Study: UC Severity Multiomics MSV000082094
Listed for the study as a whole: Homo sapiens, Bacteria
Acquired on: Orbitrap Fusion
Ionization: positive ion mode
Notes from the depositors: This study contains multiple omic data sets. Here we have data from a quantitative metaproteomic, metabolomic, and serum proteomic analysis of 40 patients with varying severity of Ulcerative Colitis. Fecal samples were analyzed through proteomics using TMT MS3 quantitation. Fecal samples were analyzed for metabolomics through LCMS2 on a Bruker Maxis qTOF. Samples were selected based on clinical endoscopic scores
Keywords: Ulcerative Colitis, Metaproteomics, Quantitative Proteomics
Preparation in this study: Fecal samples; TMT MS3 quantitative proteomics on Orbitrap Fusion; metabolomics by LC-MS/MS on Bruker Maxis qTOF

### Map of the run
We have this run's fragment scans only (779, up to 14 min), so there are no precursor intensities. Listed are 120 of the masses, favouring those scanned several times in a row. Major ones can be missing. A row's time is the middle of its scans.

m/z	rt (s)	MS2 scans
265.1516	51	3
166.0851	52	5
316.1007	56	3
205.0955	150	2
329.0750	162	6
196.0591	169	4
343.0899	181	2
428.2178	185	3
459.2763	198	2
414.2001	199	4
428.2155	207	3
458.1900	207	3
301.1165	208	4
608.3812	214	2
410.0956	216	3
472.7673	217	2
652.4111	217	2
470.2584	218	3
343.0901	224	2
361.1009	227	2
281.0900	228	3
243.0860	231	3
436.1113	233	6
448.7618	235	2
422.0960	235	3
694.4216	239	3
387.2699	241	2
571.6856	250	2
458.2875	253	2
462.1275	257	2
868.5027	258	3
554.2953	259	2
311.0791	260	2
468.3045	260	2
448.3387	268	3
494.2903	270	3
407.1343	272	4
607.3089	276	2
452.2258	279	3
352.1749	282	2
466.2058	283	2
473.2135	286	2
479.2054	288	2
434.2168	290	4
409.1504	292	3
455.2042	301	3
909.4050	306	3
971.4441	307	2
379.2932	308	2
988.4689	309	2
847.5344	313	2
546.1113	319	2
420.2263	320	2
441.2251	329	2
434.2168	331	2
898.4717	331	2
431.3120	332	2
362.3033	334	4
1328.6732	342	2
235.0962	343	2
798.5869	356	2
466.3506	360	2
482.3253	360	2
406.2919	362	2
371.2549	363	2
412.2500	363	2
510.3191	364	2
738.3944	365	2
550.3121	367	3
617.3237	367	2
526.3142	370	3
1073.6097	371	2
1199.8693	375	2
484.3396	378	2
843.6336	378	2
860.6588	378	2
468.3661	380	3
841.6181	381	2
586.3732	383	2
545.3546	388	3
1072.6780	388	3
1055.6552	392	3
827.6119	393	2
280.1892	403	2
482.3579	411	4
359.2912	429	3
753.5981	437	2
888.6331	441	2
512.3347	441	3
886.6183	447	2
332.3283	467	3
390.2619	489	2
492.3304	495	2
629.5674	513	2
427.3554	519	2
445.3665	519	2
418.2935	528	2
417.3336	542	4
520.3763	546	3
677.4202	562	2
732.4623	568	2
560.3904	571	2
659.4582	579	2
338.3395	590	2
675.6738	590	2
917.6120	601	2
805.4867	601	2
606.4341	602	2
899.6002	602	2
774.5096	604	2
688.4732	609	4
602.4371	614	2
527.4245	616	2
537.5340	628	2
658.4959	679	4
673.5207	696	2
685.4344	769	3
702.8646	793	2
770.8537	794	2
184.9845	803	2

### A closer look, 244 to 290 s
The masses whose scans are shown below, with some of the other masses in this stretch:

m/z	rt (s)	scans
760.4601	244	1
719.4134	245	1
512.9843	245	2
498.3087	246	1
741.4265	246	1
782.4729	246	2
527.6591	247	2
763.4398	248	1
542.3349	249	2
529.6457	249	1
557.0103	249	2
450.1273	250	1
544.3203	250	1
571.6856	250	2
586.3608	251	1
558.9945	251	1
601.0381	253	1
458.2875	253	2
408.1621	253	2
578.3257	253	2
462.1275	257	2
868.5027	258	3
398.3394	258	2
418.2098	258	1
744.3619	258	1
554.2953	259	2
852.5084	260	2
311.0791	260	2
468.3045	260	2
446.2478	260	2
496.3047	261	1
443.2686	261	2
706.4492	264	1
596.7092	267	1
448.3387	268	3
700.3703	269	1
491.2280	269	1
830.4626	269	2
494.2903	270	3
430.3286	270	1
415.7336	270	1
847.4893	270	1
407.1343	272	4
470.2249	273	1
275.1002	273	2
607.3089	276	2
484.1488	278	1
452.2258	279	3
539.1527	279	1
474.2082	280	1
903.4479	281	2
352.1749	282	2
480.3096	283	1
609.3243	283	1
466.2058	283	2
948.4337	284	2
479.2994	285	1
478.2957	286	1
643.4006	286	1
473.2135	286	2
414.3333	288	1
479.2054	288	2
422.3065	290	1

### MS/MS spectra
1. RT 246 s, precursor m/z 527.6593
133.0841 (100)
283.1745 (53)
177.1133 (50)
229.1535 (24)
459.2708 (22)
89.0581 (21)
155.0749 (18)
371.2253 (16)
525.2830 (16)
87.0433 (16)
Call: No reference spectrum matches. No confident formula. By mass alone: 89.0581 C4H9O2+, 87.0433 C4H7O2+.

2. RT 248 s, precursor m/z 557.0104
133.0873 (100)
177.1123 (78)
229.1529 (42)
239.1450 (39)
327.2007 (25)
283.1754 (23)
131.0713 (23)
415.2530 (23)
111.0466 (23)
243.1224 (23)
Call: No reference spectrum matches. No confident formula.

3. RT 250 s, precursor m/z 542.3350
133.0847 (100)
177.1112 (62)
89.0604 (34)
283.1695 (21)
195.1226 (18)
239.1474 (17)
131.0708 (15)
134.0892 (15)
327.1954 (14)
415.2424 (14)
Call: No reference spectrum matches. No confident formula. By mass alone: 89.0604 C4H9O2+.

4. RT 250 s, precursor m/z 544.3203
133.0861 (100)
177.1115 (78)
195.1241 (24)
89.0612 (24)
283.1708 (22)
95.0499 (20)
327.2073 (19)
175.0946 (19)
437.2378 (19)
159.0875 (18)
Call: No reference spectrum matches. No confident formula. By mass alone: 133.0861 C6H13O3+, 95.0499 C6H7O+.

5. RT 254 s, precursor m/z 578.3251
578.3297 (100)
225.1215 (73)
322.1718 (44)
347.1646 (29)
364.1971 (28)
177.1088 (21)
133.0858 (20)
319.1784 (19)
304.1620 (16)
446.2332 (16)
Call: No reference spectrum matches. No confident formula.

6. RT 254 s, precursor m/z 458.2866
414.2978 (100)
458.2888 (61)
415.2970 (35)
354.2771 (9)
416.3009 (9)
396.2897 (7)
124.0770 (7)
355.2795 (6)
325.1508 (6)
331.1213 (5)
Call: Best ion formula, uncertain: C27H40NO5+. Confidence 0.54.
Peaks: m/z 354.2771 C24H36NO+; m/z 396.2897 C26H38NO2+ loss of CH2O3; m/z 414.2978 C26H40NO3+ loss of CO2; m/z 458.2888 C27H40NO5+ precursor

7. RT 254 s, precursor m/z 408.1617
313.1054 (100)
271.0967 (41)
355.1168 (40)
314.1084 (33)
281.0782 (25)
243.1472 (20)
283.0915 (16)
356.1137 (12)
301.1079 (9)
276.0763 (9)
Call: Best ion formula, uncertain: C20H26NO8+. Confidence 0.60.
Peaks: m/z 271.0967 C16H15O4+; m/z 281.0782 C17H13O4+; m/z 301.1079 C17H17O5+; m/z 313.1054 C18H17O5+; m/z 355.1168 C20H19O6+ loss of 2 H2O + NH3; m/z 356.1137 C19H18NO6+

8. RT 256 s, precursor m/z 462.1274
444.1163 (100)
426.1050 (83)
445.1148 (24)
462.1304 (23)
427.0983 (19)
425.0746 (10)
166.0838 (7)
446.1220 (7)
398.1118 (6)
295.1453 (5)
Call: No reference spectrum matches. Ranked ion formulas (unconfirmed): C21H21FN3O8+, score 0.23. Mass differences fit H2O to 444.1163, 2 H2O to 426.1050.

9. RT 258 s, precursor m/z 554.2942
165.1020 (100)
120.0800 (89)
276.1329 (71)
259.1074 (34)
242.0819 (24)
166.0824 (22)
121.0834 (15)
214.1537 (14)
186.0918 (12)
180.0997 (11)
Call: Ion C29H40N5O6+, likely [M+H]+ of C29H39N5O6; structure open. Confidence 0.94. Likely class: Polypeptides.
Possible structures for C29H39N5O6 [M+H]+ (probability): CC(C)CC(NC(=O)C(CCC(N)=O)NC(=O)C(N)Cc1ccccc1)C(=O)NC(Cc1ccccc1)C(=O)O (in silico) 0.11; CCC(C)C(NC(=O)C(CCC(N)=O)NC(=O)C(N)Cc1ccccc1)C(=O)NC(Cc1ccccc1)C(=O)O (in silico) 0.06; not listed 0.83
Peaks: m/z 120.0800 C8H10N+; m/z 165.1020 C9H13N2O+; m/z 166.0824 C4H12N3O4+; m/z 186.0918 C12H12NO+; m/z 214.1537 C10H20N3O2+; m/z 259.1074 C14H15N2O3+; m/z 276.1329 C14H18N3O3+

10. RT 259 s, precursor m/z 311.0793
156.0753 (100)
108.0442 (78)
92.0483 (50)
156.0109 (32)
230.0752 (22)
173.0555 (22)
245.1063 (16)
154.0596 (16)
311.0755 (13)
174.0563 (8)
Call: Tentative: Sulfadimethoxine (C12H14N4O4S, [M+H]+), COc1cc(NS(=O)(=O)c2ccc(N)cc2)nc(OC)n1, or a close isomer. The isomer Sulfadoxine (COc1ncnc(NS(=O)(=O)c2ccc(N)cc2)c1OC) fits about as well. Class: Benzenoids / Benzene and substituted derivatives.
Peaks: m/z 92.0483 C6H6N+; m/z 108.0442 C6H6NO+; m/z 154.0596 C6H8N3O2+; m/z 156.0109 C6H6NO2S+; m/z 156.0753 C6H10N3O2+; m/z 173.0555 C6H9N2O4+

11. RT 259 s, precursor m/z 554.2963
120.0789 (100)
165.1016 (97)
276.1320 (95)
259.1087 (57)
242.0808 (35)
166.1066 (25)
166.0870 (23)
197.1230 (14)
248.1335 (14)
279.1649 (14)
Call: Ion C29H40N5O6+, likely [M+H]+ of C29H39N5O6; structure open. Confidence 0.95. Likely class: Polypeptides.
Possible structures for C29H39N5O6 [M+H]+ (probability): CC(C)CC(NC(=O)C(CCC(N)=O)NC(=O)C(N)Cc1ccccc1)C(=O)NC(Cc1ccccc1)C(=O)O (in silico) 0.11; CCC(C)C(NC(=O)C(CCC(N)=O)NC(=O)C(N)Cc1ccccc1)C(=O)NC(Cc1ccccc1)C(=O)O (in silico) 0.06; not listed 0.83
Peaks: m/z 165.1016 C9H13N2O+; m/z 197.1230 C5H17N4O4+; m/z 242.0808 C14H12NO3+; m/z 248.1335 C8H18N5O4+; m/z 276.1320 C14H18N3O3+; m/z 279.1649 C10H23N4O5+

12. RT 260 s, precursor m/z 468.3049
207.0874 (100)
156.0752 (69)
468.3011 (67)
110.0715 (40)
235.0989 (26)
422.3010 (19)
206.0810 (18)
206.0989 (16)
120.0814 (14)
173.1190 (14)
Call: Ion C24H42N3O6+, likely [M+H]+ of C24H41N3O6; structure open. This scan alone may not settle the call. Confidence 0.87.
Peaks: m/z 110.0715 C5H8N3+; m/z 120.0814 C8H10N+; m/z 156.0752 C6H10N3O2+; m/z 173.1190 C12H15N+•; m/z 206.0810 C11H12NO3+; m/z 207.0874 C11H13NO3+•; m/z 235.0989 C16H13NO+•; m/z 422.3010 C23H40N3O4+ loss of CH2O2; m/z 468.3011 C24H42N3O6+ precursor

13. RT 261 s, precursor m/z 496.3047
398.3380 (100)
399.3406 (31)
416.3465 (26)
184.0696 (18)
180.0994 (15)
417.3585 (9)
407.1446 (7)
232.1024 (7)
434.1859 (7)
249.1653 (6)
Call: Best ion formula, uncertain: C27H46NO5S+. Confidence 0.84.
Peaks: m/z 249.1653 C16H25S+; m/z 398.3380 C27H44NO+ loss of H2O4S

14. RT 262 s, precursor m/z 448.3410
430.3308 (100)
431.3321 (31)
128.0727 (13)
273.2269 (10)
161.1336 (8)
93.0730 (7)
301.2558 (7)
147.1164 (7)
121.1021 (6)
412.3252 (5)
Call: The ion is C27H46NO4+. Confidence 0.97. Likely class: Steroids and steroid derivatives. This scan alone may not settle the call.
Peaks: m/z 147.1164 C11H15+; m/z 430.3308 C27H44NO3+ loss of H2O

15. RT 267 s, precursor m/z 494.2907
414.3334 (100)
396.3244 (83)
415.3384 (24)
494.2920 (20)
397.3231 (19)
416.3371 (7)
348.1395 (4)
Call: Ion C27H44NO5S+, likely [M+H]+ of C27H43NO5S; structure open. Confidence 0.78.
Peaks: m/z 396.3244 C27H42NO+ loss of H2O4S; m/z 414.3334 C27H44NO2+ loss of SO3; m/z 494.2920 C27H44NO5S+ precursor

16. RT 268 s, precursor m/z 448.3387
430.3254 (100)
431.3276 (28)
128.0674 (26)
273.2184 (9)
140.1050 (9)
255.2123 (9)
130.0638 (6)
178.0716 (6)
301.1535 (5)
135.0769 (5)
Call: The ion is C27H46NO4+. This scan alone may not settle the call.

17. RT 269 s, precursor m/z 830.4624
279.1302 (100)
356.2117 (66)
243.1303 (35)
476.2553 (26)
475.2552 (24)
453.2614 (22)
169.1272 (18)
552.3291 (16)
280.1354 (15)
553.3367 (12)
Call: Best ion formula, uncertain: C41H64N7O11+. Confidence 0.75.
Peaks: m/z 243.1303 C6H19N4O6+

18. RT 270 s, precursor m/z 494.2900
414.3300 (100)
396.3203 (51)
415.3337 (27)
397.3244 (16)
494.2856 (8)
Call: Best ion formula, uncertain: C27H44NO5S+. This scan alone may not settle the call. Some main peaks are unassigned, so the spectrum may be mixed.

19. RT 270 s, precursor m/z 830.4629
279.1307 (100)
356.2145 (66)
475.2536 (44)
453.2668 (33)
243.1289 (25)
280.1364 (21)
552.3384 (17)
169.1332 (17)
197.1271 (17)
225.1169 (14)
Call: Best ion formula, uncertain: C41H64N7O11+. Confidence 0.75.
Peaks: m/z 169.1332 C9H17N2O+; m/z 197.1271 C10H17N2O2+; m/z 243.1289 C6H19N4O6+

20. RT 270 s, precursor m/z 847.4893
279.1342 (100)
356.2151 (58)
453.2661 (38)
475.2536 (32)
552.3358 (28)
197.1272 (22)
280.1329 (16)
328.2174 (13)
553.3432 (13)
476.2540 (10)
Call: Best ion formula, uncertain: C41H67N8O11+. Another ion of the same compound would help confirm this. Confidence 0.65.
Peaks: m/z 197.1272 C10H17N2O2+; m/z 328.2174 C11H30N5O6+

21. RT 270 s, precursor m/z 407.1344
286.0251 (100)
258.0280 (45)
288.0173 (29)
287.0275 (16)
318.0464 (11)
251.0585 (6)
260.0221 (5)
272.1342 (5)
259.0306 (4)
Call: Likely Amlodipine metabolite M9, CCOC(=O)c1c(COCCN)nc(C)c(C(=O)OC)c1-c1ccccc1Cl (C20H23ClN2O5, [M+H]+). Some main peaks are unassigned, so the spectrum may be mixed.

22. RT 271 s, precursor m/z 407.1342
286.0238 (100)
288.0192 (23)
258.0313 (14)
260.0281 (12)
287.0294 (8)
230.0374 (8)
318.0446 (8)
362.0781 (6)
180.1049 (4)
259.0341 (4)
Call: The ion is C20H24ClN2O5+. Some main peaks are unassigned, so the spectrum may be mixed.

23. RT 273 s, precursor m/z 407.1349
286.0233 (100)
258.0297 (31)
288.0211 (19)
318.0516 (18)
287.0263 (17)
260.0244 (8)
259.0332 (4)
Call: [M+H]+ of C20H23ClN2O5: Amlodipine metabolite M9, CCOC(=O)c1c(COCCN)nc(C)c(C(=O)OC)c1-c1ccccc1Cl. Some main peaks are unassigned, so the spectrum may be mixed.

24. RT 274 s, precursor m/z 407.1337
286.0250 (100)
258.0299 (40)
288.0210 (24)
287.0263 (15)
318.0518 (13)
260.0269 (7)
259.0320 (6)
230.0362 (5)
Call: [M+H]+ of C20H23ClN2O5: Amlodipine metabolite M9, CCOC(=O)c1c(COCCN)nc(C)c(C(=O)OC)c1-c1ccccc1Cl. Some main peaks are unassigned, so the spectrum may be mixed.

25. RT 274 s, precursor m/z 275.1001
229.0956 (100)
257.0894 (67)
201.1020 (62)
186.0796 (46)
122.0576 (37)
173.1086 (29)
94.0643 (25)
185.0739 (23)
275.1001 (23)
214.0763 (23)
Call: Ion C14H15N2O4+, likely [M+H]+ of C14H14N2O4; structure open. Confidence 0.89.
Peaks: m/z 94.0643 C6H8N+; m/z 201.1020 C12H13N2O+ loss of C2H2O3; m/z 229.0956 C13H13N2O2+ loss of CH2O2; m/z 257.0894 C14H13N2O3+ loss of H2O; m/z 275.1001 C14H15N2O4+ precursor

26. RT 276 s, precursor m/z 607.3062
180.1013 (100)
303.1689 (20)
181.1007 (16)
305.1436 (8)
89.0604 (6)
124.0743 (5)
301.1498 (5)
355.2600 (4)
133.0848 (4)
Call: Ion C33H43N4O7+, likely [M+H]+ of C33H42N4O7; structure open. Confidence 0.81. Likely class: Tetrapyrroles and derivatives. This scan alone may not settle the call.
Peaks: m/z 124.0743 C7H10NO+; m/z 180.1013 C10H14NO2+; m/z 181.1007 C14H13+; m/z 301.1498 C12H21N4O5+; m/z 303.1689 C17H23N2O3+; m/z 305.1436 C11H21N4O6+

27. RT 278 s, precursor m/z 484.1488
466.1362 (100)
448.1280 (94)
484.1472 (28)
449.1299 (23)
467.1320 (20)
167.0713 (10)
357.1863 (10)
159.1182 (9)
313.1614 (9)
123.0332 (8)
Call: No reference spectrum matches. No confident formula. Mass differences fit 2 H2O to 448.1280.

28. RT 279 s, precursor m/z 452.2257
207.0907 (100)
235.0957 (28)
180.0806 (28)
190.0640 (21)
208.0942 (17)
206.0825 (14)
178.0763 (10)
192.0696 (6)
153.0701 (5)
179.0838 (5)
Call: Level 2: Valeryl-4-hydroxyvalsartan | C24H29N5O4 | [M+H]+ | CC(O)CCC(=O)N(Cc1ccc(-c2ccccc2-c2nn[nH]n2)cc1)C(C(=O)O)C(C)C. Compound class: Carboxylic acids and derivatives.
Peaks: m/z 153.0701 C12H9+; m/z 178.0763 C14H10+•; m/z 179.0838 C14H11+; m/z 180.0806 C13H10N+; m/z 190.0640 C14H8N+; m/z 206.0825 C14H10N2+•; m/z 207.0907 C14H11N2+

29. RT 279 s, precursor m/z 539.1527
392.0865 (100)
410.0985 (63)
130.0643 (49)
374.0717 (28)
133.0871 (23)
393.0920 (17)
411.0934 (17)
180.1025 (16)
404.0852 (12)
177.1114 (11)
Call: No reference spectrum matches. No confident formula. By mass alone: 130.0643 C9H8N+.

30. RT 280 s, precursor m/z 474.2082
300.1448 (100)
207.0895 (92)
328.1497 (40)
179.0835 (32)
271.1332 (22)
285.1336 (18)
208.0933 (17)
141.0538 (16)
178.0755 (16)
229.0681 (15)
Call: Elutes with scan 28, and together they fit one molecule, C24H29N5O4, as [M+H]+ there and [M+Na]+ here. [M+Na]+ of C24H29N5O4; best candidate, uncertain: Valeryl-4-hydroxyvalsartan, CC(O)CCC(=O)N(Cc1ccc(-c2ccccc2-c2nn[nH]n2)cc1)C(C(=O)O)C(C)C. Confidence 0.69.
Possible structures for C24H29N5O4 [M+Na]+ (probability): Valeryl-4-hydroxyvalsartan, CC(O)CCC(=O)N(Cc1ccc(-c2ccccc2-c2nn[nH]n2)cc1)C(C(=O)O)C(C)C 0.69; not listed 0.31
Peaks: m/z 141.0538 C7H9O3+; m/z 229.0681 C9H10N4NaO2+; m/z 271.1332 C17H19O3+

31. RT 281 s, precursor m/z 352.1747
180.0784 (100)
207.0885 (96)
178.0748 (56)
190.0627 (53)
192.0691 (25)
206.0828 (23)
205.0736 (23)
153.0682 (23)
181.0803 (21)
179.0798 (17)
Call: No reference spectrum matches. No confident formula.

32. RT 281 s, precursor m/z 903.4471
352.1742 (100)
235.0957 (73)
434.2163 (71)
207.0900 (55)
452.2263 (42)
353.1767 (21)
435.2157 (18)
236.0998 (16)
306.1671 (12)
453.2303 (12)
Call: Elutes with scan 28, and the two masses fit one molecule, C24H29N5O4, as [M+H]+ there and [2M+H]+ here. So this ion is probably C48H59N10O8+.
Peaks: m/z 207.0900 C14H11N2+

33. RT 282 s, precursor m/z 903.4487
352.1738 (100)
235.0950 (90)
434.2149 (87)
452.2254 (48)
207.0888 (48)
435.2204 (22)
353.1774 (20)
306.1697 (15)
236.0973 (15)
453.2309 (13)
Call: Appears at about the same time as scan 28, and together they fit one molecule, C24H29N5O4, as [M+H]+ there and [2M+H]+ here. That would make the ion C48H59N10O8+.
Peaks: m/z 207.0888 C11H13NO3+•

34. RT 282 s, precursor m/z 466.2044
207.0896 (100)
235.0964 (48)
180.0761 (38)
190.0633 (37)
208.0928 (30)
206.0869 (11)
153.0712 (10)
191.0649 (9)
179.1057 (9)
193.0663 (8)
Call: Ion C24H28N5O5+, likely [M+H]+ of C24H27N5O5; structure open. Confidence 0.91. Likely class: Carboxylic acids and derivatives. This scan alone may not settle the call.
Possible structures for C24H27N5O5 [M+H]+ (probability): CC(C)C(C(=O)O)N(Cc1ccc(-c2ccccc2-c2nn[nH]n2)cc1)C(=O)CCCC(=O)O (in silico) 0.20; not listed 0.80
Peaks: m/z 179.1057 C11H15O2+; m/z 180.0761 C8H10N3O2+; m/z 190.0633 C14H8N+; m/z 206.0869 C5H12N5O4+; m/z 207.0896 C14H11N2+

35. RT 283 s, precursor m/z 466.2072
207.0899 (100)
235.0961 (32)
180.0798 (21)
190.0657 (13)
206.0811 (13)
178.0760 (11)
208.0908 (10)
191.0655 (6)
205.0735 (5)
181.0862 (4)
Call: Ion C24H28N5O5+, likely [M+H]+ of C24H27N5O5; structure open. Confidence 0.92. Likely class: Carboxylic acids and derivatives.
Possible structures for C24H27N5O5 [M+H]+ (probability): CC(C)C(C(=O)O)N(Cc1ccc(-c2ccccc2-c2nn[nH]n2)cc1)C(=O)CCCC(=O)O (in silico) 0.22; not listed 0.78
Peaks: m/z 178.0760 C14H10+•; m/z 180.0798 C13H10N+; m/z 181.0862 C10H13O3+; m/z 190.0657 C14H8N+; m/z 191.0655 C6H11N2O5+; m/z 205.0735 C14H9N2+; m/z 206.0811 C11H12NO3+; m/z 207.0899 C14H11N2+

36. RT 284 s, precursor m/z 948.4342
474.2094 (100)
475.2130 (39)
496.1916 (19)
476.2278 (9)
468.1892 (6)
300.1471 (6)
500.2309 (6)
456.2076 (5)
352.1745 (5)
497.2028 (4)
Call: Ion C48H58N11O10+, likely [2M+NH4]+ of C24H27N5O5; structure open. Confidence 0.83. Likely class: Carboxylic acids and derivatives. Another ion of the same compound would help confirm this.
Peaks: m/z 300.1471 C20H18N3+

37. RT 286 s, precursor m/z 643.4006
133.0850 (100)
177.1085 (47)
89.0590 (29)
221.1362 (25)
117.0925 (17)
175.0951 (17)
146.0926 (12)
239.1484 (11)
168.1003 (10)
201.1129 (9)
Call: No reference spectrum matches. No confident formula. By mass alone: 89.0590 C4H9O2+.

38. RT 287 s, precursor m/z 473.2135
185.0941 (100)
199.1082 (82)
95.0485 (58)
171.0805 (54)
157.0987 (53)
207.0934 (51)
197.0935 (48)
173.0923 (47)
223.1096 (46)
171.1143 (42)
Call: Best ion formula, uncertain: C26H33O8+. Confidence 0.63.
Peaks: m/z 95.0485 C6H7O+; m/z 171.0805 C12H11O+; m/z 185.0941 C13H13O+; m/z 223.1096 C16H15O+

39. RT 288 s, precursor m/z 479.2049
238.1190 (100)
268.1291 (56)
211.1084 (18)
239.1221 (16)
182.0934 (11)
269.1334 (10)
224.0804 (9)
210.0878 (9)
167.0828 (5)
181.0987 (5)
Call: Ion C28H32ClN2O3+, likely [M+H]+ of C28H31ClN2O3; structure open. Confidence 0.99. Likely class: Benzene and substituted derivatives.
Peaks: m/z 167.0828 C7H16ClO2+; m/z 181.0987 C8H18ClO2+; m/z 182.0934 C7H17ClNO2+; m/z 210.0878 C8H17ClNO3+; m/z 238.1190 C10H21ClNO3+

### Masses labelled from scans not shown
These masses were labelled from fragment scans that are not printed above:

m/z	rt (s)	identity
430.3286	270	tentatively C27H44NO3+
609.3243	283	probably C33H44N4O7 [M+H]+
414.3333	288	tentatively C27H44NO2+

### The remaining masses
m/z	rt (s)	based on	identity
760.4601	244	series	likely a PEG-type polymer or detergent, one of a series 44.026 Da apart in neutral mass
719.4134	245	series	likely a PEG-type polymer or detergent, one of a series 44.026 Da apart in neutral mass
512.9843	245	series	likely a PEG-type polymer or detergent, one of a series 44.026 Da apart in neutral mass
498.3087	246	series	likely a PEG-type polymer or detergent, one of a series 44.026 Da apart in neutral mass
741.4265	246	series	likely a PEG-type polymer or detergent, one of a series 44.026 Da apart in neutral mass
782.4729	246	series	likely a PEG-type polymer or detergent, one of a series 44.026 Da apart in neutral mass
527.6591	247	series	likely a PEG-type polymer or detergent, one of a series 44.026 Da apart in neutral mass
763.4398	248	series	likely a PEG-type polymer or detergent, one of a series 44.026 Da apart in neutral mass
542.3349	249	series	likely a PEG-type polymer or detergent, one of a series 44.026 Da apart in neutral mass
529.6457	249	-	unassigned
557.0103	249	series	likely a PEG-type polymer or detergent, one of a series 44.026 Da apart in neutral mass
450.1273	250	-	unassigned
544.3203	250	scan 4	unassigned
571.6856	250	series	likely a PEG-type polymer or detergent, one of a series 44.026 Da apart in neutral mass
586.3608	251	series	likely a PEG-type polymer or detergent, one of a series 44.026 Da apart in neutral mass
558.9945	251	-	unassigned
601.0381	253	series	likely a PEG-type polymer or detergent, one of a series 44.026 Da apart in neutral mass
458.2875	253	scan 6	tentatively C27H40NO5+
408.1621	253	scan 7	tentatively C20H26NO8+
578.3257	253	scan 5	unassigned
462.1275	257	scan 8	unassigned
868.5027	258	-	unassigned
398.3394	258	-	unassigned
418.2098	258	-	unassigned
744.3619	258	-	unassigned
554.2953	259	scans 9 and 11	probably C29H39N5O6 [M+H]+
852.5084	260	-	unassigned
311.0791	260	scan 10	tentatively Sulfadimethoxine or an isomer, C12H14N4O4S [M+H]+, often an added standard
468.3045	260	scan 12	probably C24H41N3O6 [M+H]+
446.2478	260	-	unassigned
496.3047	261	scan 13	tentatively C27H46NO5S+
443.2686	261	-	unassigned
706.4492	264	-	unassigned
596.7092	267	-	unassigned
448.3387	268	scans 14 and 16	probably C27H46NO4+
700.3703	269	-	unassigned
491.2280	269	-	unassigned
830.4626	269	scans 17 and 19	tentatively C41H64N7O11+
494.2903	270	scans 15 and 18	probably C27H43NO5S [M+H]+
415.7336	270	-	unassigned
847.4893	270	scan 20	tentatively C41H67N8O11+
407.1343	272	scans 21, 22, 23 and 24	likely Amlodipine metabolite M9, C20H23ClN2O5 [M+H]+ (the spectrum may be mixed)
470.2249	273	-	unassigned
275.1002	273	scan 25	probably C14H14N2O4 [M+H]+
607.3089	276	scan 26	probably C33H42N4O7 [M+H]+
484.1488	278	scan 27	unassigned
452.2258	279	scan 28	putatively Valeryl-4-hydroxyvalsartan, C24H29N5O4 [M+H]+
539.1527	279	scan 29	unassigned
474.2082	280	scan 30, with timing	probably [M+Na]+ of the molecule that gives 452.2258 (putatively Valeryl-4-hydroxyvalsartan)
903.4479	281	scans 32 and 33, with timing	probably [2M+H]+ of the molecule that gives 452.2258 (putatively Valeryl-4-hydroxyvalsartan)
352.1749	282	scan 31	unassigned
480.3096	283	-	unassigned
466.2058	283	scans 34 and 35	probably C24H27N5O5 [M+H]+
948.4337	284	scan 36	probably C24H27N5O5 [2M+NH4]+
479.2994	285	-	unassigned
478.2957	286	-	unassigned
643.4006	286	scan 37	unassigned
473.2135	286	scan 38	tentatively C26H33O8+
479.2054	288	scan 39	probably C28H31ClN2O3 [M+H]+
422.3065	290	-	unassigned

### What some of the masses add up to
- At 279 s, 3 masses probably come from one molecule, putatively Valeryl-4-hydroxyvalsartan (C24H29N5O4): 452.2258 [M+H]+, 474.2082 [M+Na]+ and 903.4479 [2M+H]+.